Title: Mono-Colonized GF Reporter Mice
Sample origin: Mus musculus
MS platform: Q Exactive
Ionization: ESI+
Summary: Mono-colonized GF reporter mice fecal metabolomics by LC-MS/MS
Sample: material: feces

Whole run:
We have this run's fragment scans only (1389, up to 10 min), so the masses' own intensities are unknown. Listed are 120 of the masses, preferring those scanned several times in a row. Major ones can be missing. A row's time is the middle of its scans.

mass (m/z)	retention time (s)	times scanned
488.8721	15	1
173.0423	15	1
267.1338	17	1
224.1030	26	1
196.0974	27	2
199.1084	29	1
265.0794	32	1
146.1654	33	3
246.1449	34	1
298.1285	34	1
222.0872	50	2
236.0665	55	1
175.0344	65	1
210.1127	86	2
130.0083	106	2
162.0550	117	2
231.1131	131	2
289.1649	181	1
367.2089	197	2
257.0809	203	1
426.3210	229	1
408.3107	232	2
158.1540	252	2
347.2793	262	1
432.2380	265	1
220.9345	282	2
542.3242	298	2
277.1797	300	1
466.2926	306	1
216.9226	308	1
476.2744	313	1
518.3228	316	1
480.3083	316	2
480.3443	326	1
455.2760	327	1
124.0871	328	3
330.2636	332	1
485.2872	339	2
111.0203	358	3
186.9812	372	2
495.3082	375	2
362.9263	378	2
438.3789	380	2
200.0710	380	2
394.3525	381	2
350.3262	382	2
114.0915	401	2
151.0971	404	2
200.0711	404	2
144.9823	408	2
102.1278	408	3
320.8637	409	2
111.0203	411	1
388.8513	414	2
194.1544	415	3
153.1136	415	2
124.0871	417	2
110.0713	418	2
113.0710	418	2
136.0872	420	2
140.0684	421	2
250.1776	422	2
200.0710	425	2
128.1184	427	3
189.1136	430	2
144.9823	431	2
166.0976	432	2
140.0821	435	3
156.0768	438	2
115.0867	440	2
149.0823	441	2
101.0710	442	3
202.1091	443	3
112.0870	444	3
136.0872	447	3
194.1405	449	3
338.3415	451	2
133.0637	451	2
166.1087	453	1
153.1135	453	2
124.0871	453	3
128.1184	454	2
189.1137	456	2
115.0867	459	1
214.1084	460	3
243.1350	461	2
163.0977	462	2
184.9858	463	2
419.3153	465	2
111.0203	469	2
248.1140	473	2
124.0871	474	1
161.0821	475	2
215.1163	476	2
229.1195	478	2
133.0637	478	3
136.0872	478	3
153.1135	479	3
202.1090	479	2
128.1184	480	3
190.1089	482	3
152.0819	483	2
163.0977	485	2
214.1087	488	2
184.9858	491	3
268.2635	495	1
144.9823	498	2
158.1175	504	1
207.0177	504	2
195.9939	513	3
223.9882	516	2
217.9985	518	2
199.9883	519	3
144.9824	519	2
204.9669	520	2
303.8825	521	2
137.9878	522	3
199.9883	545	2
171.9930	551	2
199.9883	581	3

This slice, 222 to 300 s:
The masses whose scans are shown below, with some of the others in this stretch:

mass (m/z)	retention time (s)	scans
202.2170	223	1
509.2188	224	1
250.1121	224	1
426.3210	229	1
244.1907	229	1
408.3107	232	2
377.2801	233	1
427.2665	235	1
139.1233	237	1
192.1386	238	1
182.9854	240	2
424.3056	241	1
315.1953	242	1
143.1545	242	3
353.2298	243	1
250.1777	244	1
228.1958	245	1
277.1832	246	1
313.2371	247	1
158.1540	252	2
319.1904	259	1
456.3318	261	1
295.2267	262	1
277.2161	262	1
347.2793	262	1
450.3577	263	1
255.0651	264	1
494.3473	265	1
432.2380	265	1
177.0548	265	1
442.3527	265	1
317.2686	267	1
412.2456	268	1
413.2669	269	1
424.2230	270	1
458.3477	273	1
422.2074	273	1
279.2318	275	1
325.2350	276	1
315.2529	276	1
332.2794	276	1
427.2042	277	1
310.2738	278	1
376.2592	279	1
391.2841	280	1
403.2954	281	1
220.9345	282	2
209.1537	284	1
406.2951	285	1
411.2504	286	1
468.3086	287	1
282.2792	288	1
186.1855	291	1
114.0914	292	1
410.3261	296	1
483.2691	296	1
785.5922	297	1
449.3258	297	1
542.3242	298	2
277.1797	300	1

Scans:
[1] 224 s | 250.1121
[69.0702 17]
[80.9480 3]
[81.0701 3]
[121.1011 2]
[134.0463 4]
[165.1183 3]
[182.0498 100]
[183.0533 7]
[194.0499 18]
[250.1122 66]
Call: The ion is C11H16N5S+. (p = 1.00).
Peaks:
69.0702 = C5H9+ (C6H7N5S lost)
134.0463 = C5H4N5+ (C6H12S lost)
182.0498 = C6H8N5S+ (C5H8 lost)
194.0499 = C7H8N5S+ (C4H8 lost)
250.1122 = C11H16N5S+ precursor

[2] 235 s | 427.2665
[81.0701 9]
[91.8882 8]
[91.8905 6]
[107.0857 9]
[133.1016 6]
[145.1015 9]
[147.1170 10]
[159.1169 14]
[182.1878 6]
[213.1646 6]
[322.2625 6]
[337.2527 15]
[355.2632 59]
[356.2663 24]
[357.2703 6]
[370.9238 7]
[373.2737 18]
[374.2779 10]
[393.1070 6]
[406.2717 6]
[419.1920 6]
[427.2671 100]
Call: The ion is C21H40NaO7+. This ion alone may not settle the call.

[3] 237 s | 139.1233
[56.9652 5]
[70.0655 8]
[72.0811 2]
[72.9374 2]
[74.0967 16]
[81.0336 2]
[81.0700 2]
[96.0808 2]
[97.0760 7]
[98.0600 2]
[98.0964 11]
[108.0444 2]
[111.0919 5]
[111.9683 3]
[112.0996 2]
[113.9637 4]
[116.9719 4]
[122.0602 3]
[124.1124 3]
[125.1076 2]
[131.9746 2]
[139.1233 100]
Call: Tentative composition C8H15N2+. The call may need more than this one scan. (p = 0.73).
Peaks:
70.0655 = C4H8N+ (C4H7N lost)
72.0811 = C4H10N+ (C4H5N lost)
74.0967 = C4H12N+ (C4H3N lost)
81.0700 = C6H9+ (C2H6N2 lost)
96.0808 = C6H10N+ (C2H5N lost)
97.0760 = C5H9N2+ (C3H6 lost)
98.0964 = C6H12N+ (C2H3N lost)
111.0919 = C6H11N2+ (C2H4 lost)
125.1076 = C7H13N2+ (CH2 lost)
139.1233 = C8H15N2+ precursor

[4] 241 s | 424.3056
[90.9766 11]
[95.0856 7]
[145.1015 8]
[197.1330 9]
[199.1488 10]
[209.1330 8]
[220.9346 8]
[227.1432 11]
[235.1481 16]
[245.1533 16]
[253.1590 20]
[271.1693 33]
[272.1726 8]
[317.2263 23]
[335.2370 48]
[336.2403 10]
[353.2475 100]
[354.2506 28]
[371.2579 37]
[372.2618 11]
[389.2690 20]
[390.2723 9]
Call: Tentatively 7-Ketodeoxycholic acid, CC(CCC(=O)O)C1CCC2C3C(=O)CC4CC(O)CCC4(C)C3CC(O)C12C (C24H38O5, [M+NH4]+). (p = 0.66).
Chance of each structure for C24H38O5 [M+NH4]+:
7-Ketodeoxycholic acid, CC(CCC(=O)O)C1CCC2C3C(=O)CC4CC(O)CCC4(C)C3CC(O)C12C (0.66)
none of these (0.34)
Peaks:
95.0856 = C7H11+
145.1015 = C11H13+
197.1330 = C15H17+
199.1488 = C15H19+
209.1330 = C16H17+
227.1432 = C16H19O+
335.2370 = C24H31O+
353.2475 = C24H33O2+
371.2579 = C24H35O3+ (2 H2O + NH3 lost)
389.2690 = C24H37O4+ (H2O + NH3 lost)

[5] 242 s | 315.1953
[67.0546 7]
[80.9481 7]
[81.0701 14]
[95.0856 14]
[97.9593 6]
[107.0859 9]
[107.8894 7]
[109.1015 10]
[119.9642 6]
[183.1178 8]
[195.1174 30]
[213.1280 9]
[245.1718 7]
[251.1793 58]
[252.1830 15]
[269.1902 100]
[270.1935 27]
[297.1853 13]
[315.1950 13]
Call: The ion is C20H27O3+. (p = 1.00). Class: Prenol lipids.
Peaks:
67.0546 = C5H7+
81.0701 = C6H9+
95.0856 = C7H11+
107.0859 = C8H11+
109.1015 = C8H13+
183.1178 = C14H15+ (C6H12O3 lost)
195.1174 = C15H15+ (C5H12O3 lost)
213.1280 = C15H17O+ (C5H10O2 lost)
251.1793 = C19H23+ (CH2O2 + H2O lost)
269.1902 = C19H25O+ (CH2O2 lost)
297.1853 = C20H25O2+ (H2O lost)
315.1950 = C20H27O3+ precursor

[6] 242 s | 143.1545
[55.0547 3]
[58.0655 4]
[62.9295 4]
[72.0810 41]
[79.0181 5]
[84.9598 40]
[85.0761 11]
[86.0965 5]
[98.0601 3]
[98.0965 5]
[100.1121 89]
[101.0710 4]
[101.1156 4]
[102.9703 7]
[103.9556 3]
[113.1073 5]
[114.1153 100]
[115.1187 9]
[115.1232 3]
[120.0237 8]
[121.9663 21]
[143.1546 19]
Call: Likely formula C8H18N2 ([M+H]+, ion C8H19N2+). (p = 0.74).
Peaks:
72.0810 = C4H10N+ (C4H9N lost)
85.0761 = C4H9N2+ (C4H10 lost)
86.0965 = C5H12N+ (C3H7N lost)
98.0965 = C6H12N+ (C2H7N lost)
100.1121 = C6H14N+ (C2H5N lost)
113.1073 = C6H13N2+ (C2H6 lost)
143.1546 = C8H19N2+ precursor

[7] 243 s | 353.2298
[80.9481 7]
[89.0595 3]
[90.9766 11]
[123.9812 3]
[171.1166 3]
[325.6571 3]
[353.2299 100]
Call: Tentative composition C18H34NaO5+. This scan alone may not settle the call.

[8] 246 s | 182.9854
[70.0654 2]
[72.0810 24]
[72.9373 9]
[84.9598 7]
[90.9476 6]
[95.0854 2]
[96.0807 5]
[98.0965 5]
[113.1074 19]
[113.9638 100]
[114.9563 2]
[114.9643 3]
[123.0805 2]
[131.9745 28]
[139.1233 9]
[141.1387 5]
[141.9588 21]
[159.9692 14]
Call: Likely inorganic or metal-containing ion. (p = 0.80)

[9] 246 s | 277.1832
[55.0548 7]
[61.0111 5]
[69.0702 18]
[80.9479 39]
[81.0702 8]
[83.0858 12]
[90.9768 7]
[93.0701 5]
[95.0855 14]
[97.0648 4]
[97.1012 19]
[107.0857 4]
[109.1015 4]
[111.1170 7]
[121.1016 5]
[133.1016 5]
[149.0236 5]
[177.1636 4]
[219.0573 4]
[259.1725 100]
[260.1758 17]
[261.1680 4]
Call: Likely formula C14H28O3S ([M+H]+, ion C14H29O3S+). (p = 0.80).
Peaks:
55.0548 = C4H7+
61.0111 = C2H5S+
69.0702 = C5H9+
81.0702 = C6H9+
83.0858 = C6H11+ (C8H18O3S lost)
93.0701 = C7H9+
95.0855 = C7H11+
97.0648 = C6H9O+
97.1012 = C7H13+ (C7H16O3S lost)
107.0857 = C8H11+
109.1015 = C8H13+
111.1170 = C8H15+ (C6H14O3S lost)
121.1016 = C9H13+
133.1016 = C10H13+
259.1725 = C14H27O2S+ (H2O lost)

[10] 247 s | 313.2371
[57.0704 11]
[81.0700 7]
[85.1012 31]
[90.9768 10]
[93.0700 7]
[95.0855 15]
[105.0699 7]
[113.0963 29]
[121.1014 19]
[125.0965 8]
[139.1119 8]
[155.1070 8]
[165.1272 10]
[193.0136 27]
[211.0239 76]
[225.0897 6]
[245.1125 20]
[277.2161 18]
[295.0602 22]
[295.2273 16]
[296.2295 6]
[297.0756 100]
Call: Tentative composition C18H33O4+. Much of the strong signal is not assigned to this ion.

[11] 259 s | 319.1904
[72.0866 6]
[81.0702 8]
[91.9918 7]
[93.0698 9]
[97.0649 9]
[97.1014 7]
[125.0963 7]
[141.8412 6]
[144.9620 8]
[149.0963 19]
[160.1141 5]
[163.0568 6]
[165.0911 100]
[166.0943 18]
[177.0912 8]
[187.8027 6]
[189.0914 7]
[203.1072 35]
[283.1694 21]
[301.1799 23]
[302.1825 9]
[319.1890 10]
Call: Likely formula C19H26O4 ([M+H]+, ion C19H27O4+). (p = 0.88).
Chance of each structure for C19H26O4 [M+H]+:
Cc1c(C)c2c(c(C)c1O)C=CC(C)(CCCC(C)C(=O)O)O2 (in silico) (0.11)
none of these (0.89)
Peaks:
81.0702 = C6H9+
93.0698 = C7H9+
97.0649 = C6H9O+
97.1014 = C7H13+
125.0963 = C8H13O+ (C11H14O3 lost)
149.0963 = C10H13O+ (C9H14O3 lost)
165.0911 = C10H13O2+ (C9H14O2 lost)
177.0912 = C11H13O2+ (C8H14O2 lost)
189.0914 = C12H13O2+ (C7H14O2 lost)
203.1072 = C13H15O2+ (C6H12O2 lost)
283.1694 = C19H23O2+ (2 H2O lost)
301.1799 = C19H25O3+ (H2O lost)
319.1890 = C19H27O4+ precursor

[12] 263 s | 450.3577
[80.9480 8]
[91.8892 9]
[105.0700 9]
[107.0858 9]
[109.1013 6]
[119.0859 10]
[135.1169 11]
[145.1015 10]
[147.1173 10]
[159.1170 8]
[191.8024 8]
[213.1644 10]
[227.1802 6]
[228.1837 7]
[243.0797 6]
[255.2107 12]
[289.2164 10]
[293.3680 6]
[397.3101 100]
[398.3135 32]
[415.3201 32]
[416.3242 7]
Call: Likely formula C27H44O4 ([M+NH4]+, ion C27H48NO4+). (p = 0.91).
Peaks:
105.0700 = C8H9+
107.0858 = C8H11+
109.1013 = C8H13+
119.0859 = C9H11+
135.1169 = C10H15+
145.1015 = C11H13+
147.1173 = C11H15+
159.1170 = C12H15+
213.1644 = C16H21+
227.1802 = C17H23+
289.2164 = C19H29O2+ (C8H19NO2 lost)
397.3101 = C27H41O2+ (2 H2O + NH3 lost)
415.3201 = C27H43O3+ (H2O + NH3 lost)

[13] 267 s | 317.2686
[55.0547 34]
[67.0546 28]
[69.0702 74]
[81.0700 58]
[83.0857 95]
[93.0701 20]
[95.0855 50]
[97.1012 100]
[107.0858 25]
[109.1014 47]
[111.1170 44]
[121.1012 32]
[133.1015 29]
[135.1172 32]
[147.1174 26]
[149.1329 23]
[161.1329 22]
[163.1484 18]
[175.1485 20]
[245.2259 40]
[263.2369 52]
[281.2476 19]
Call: Likely 9,10-Dihydroxystearic acid, CCCCCCCCC(O)C(O)CCCCCCCC(=O)O or a close isomer (C18H36O4, [M+H]+). (p = 0.83).
Peaks:
55.0547 = C4H7+
67.0546 = C5H7+
69.0702 = C5H9+
81.0700 = C6H9+
83.0857 = C6H11+
93.0701 = C7H9+
95.0855 = C7H11+
97.1012 = C7H13+
107.0858 = C8H11+
109.1014 = C8H13+
111.1170 = C8H15+
121.1012 = C9H13+
133.1015 = C10H13+
135.1172 = C10H15+
147.1174 = C11H15+
149.1329 = C11H17+
161.1329 = C12H17+
163.1484 = C12H19+
245.2259 = C18H29+
263.2369 = C18H31O+ (3 H2O lost)
281.2476 = C18H33O2+ (2 H2O lost)

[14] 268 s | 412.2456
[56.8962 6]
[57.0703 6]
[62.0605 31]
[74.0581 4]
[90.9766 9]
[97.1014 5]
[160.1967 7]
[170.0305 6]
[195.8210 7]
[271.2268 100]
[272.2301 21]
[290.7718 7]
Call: [M+H]+ of LPE 13:0, C18H38NO7P (rule-based lipid annotation). The spectrum gives chain length, not branching or attachment site.
Peaks:
57.0703 = C4H9+
62.0605 = C2H8NO+
97.1014 = C7H13+
271.2268 = C16H31O3+ (C2H8NO4P lost)

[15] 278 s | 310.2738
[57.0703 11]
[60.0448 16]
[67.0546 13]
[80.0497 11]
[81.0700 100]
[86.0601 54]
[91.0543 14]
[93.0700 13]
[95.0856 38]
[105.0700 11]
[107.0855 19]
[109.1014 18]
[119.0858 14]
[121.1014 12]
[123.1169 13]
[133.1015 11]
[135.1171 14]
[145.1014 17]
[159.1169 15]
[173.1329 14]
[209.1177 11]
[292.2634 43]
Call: The ion is C19H36NO2+. (p = 1.00).
Peaks:
57.0703 = C4H9+
60.0448 = C2H6NO+
67.0546 = C5H7+
80.0497 = C5H6N+
81.0700 = C6H9+
86.0601 = C4H8NO+
91.0543 = C7H7+
93.0700 = C7H9+
95.0856 = C7H11+
105.0700 = C8H9+
107.0855 = C8H11+
109.1014 = C8H13+
119.0858 = C9H11+
121.1014 = C9H13+ (C10H23NO2 lost)
123.1169 = C9H15+ (C10H21NO2 lost)
133.1015 = C10H13+
135.1171 = C10H15+ (C9H21NO2 lost)
145.1014 = C11H13+
159.1169 = C12H15+
292.2634 = C19H34NO+ (H2O lost)

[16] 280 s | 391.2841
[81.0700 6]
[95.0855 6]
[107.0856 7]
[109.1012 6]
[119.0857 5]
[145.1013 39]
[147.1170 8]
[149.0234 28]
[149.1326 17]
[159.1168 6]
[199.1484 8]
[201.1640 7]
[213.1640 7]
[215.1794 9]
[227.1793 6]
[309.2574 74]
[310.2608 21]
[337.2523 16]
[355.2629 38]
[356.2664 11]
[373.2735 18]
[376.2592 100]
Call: The ion is C24H39O4+. (p = 1.00).
Peaks:
81.0700 = C6H9+
95.0855 = C7H11+
107.0856 = C8H11+
109.1012 = C8H13+
119.0857 = C9H11+
145.1013 = C11H13+
147.1170 = C11H15+
149.0234 = C8H5O3+
149.1326 = C11H17+
159.1168 = C12H15+
199.1484 = C15H19+ (C9H20O4 lost)
201.1640 = C15H21+ (C9H18O4 lost)
213.1640 = C16H21+ (C8H18O4 lost)
215.1794 = C16H23+ (C8H16O4 lost)
227.1793 = C17H23+ (C7H16O4 lost)
309.2574 = C23H33+
337.2523 = C24H33O+ (3 H2O lost)
355.2629 = C24H35O2+ (2 H2O lost)
373.2735 = C24H37O3+ (H2O lost)

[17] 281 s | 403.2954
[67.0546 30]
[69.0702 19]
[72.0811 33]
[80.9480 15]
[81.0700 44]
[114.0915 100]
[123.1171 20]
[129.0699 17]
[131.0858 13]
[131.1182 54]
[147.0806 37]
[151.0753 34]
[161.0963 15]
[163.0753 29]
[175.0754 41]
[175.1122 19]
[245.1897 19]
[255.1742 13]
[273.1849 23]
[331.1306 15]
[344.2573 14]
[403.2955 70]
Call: Tentative composition C24H39N2O3+. (p = 0.52).
Peaks:
67.0546 = C5H7+
69.0702 = C5H9+
72.0811 = C4H10N+
81.0700 = C6H9+
114.0915 = C6H12NO+
123.1171 = C9H15+
129.0699 = C10H9+
131.0858 = C10H11+
131.1182 = C6H15N2O+
147.0806 = C10H11O+
151.0753 = C9H11O2+
161.0963 = C11H13O+
163.0753 = C10H11O2+
175.0754 = C11H11O2+
175.1122 = C12H15O+
245.1897 = C17H25O+ (C7H14N2O2 lost)
255.1742 = C18H23O+ (C6H16N2O2 lost)
273.1849 = C18H25O2+ (C6H14N2O lost)
403.2955 = C24H39N2O3+ precursor

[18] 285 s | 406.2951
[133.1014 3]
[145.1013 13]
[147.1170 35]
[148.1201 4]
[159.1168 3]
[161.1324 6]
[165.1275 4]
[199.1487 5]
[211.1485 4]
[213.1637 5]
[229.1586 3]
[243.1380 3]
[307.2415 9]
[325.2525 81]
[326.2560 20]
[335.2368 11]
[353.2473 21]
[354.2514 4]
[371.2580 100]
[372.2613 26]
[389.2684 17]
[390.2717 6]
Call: The ion is C24H40NO4+. (p = 1.00).
Peaks:
145.1013 = C11H13+
147.1170 = C11H15+
161.1324 = C12H17+
165.1275 = C11H17O+
199.1487 = C15H19+
213.1637 = C16H21+ (C8H19NO4 lost)
307.2415 = C23H31+
325.2525 = C23H33O+
335.2368 = C24H31O+
353.2473 = C24H33O2+ (2 H2O + NH3 lost)
371.2580 = C24H35O3+ (H2O + NH3 lost)
389.2684 = C24H37O4+ (NH3 lost)

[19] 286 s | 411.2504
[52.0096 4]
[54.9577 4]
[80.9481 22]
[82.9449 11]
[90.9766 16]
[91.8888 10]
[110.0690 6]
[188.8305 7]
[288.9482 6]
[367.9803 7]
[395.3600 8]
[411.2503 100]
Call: The ion is C24H36NaO4+. This ion alone may not settle the call.

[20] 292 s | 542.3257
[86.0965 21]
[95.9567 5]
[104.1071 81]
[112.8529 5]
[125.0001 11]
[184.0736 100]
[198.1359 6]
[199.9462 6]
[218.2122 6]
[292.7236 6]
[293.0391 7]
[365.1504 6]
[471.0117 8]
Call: [M+H]+ of LPC 20:5, C28H48NO7P (rule-based lipid annotation). Double-bond position and branching are not determined.
Peaks:
86.0965 = C5H12N+
104.1071 = C5H14NO+
125.0001 = C2H6O4P+
184.0736 = C5H15NO4P+
218.2122 = C12H28NO2+

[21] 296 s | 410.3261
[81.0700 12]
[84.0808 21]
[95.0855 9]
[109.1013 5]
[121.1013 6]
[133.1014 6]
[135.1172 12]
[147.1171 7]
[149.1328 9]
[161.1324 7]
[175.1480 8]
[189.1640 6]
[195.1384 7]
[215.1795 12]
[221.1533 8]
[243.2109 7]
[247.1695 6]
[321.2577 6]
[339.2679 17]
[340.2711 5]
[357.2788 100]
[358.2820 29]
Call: The ion is C24H44NO4+. (p = 1.00). Class: Steroids and steroid derivatives.
Peaks:
81.0700 = C6H9+
95.0855 = C7H11+
109.1013 = C8H13+
121.1013 = C9H13+
133.1014 = C10H13+
135.1172 = C10H15+
147.1171 = C11H15+
149.1328 = C11H17+
161.1324 = C12H17+
175.1480 = C13H19+
189.1640 = C14H21+
195.1384 = C12H19O2+
215.1795 = C16H23+
221.1533 = C14H21O2+ (C10H23NO2 lost)
321.2577 = C24H33+
339.2679 = C24H35O+
357.2788 = C24H37O2+ (2 H2O + NH3 lost)

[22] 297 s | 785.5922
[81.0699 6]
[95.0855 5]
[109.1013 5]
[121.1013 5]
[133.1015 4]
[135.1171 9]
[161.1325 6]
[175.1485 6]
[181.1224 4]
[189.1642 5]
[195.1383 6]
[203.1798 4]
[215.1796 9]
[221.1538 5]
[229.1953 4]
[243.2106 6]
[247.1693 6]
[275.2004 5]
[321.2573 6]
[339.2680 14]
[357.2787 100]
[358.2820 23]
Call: The ion is C48H81O8+. (p = 1.00).
Peaks:
81.0699 = C6H9+
95.0855 = C7H11+
109.1013 = C8H13+
121.1013 = C9H13+
133.1015 = C10H13+
135.1171 = C10H15+
161.1325 = C12H17+
175.1485 = C13H19+
189.1642 = C14H21+
195.1383 = C12H19O2+
203.1798 = C15H23+
215.1796 = C16H23+
221.1538 = C14H21O2+
229.1953 = C17H25+
243.2106 = C18H27+
247.1693 = C16H23O2+
275.2004 = C18H27O2+
321.2573 = C24H33+
339.2680 = C24H35O+
357.2787 = C24H37O2+

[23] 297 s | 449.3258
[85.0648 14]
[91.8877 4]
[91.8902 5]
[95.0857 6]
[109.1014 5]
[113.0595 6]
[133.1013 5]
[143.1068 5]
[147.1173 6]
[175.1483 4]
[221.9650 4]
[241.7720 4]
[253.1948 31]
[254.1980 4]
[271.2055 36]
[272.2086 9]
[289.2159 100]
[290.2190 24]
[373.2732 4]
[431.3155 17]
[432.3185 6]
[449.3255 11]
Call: The ion is C27H45O5+. (p = 1.00).
Peaks:
85.0648 = C5H9O+
95.0857 = C7H11+
109.1014 = C8H13+
113.0595 = C6H9O2+
133.1013 = C10H13+
143.1068 = C8H15O2+
147.1173 = C11H15+
175.1483 = C13H19+
271.2055 = C19H27O+ (C8H18O4 lost)
289.2159 = C19H29O2+ (C8H16O3 lost)
431.3155 = C27H43O4+ (H2O lost)
449.3255 = C27H45O5+ precursor

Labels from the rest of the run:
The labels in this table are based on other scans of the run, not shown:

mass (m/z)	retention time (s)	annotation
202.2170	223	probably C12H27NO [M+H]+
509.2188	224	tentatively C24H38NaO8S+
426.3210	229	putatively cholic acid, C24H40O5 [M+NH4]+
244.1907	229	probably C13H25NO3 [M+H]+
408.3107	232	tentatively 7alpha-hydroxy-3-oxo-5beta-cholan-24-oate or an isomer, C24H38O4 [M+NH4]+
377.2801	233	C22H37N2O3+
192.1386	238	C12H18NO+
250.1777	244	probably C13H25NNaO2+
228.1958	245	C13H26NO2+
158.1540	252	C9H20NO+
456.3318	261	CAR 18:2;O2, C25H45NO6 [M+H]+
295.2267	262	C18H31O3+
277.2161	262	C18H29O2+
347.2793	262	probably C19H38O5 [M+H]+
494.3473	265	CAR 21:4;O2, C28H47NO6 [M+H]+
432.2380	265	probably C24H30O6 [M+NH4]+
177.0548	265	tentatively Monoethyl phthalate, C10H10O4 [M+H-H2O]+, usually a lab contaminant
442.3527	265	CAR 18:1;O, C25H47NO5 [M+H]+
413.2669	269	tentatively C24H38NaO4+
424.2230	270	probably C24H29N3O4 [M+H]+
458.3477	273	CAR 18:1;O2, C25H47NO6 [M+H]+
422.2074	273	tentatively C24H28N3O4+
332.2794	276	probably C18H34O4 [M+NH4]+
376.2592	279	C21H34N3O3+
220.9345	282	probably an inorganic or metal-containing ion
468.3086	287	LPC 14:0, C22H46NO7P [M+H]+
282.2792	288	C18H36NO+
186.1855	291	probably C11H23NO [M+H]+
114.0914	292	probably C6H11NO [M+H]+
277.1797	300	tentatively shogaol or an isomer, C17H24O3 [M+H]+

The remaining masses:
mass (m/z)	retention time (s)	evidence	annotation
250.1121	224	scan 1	C11H16N5S+
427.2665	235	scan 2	probably C21H40NaO7+
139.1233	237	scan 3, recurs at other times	tentatively C8H15N2+ (perhaps background, or a peak's tail)
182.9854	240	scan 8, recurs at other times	probably an inorganic or metal-containing ion (perhaps background, or a peak's tail)
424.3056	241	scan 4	tentatively 7-Ketodeoxycholic acid, C24H38O5 [M+NH4]+
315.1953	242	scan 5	C20H27O3+
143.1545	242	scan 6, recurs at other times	probably C8H18N2 [M+H]+ (perhaps background, or a peak's tail)
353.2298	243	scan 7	tentatively C18H34NaO5+
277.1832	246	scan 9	probably C14H28O3S [M+H]+
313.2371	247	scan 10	tentatively C18H33O4+ (the spectrum may be mixed)
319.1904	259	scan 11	probably C19H26O4 [M+H]+
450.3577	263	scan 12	probably C27H44O4 [M+NH4]+
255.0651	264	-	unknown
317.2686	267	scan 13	likely 9,10-Dihydroxystearic acid or an isomer, C18H36O4 [M+H]+
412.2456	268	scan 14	LPE 13:0, C18H38NO7P [M+H]+
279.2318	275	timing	probably [M+H-2H2O]+ of the molecule that gives 332.2794 (C18H34O4)
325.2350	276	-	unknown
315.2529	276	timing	probably [M+H]+ of the molecule that gives 332.2794 (C18H34O4)
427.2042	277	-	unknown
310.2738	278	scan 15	C19H36NO2+
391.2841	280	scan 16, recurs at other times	C24H39O4+ (perhaps background, or a peak's tail)
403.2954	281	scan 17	tentatively C24H39N2O3+
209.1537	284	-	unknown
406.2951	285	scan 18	C24H40NO4+
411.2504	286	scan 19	probably C24H36NaO4+
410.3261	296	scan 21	C24H44NO4+
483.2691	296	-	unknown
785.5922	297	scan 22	C48H81O8+
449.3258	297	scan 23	C27H45O5+
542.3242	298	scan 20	LPC 20:5, C28H48NO7P [M+H]+

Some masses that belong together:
- At 276 s, 3 masses probably come from one molecule, C18H34O4: 332.2794 [M+NH4]+, 315.2529 [M+H]+ and 279.2318 [M+H-2H2O]+.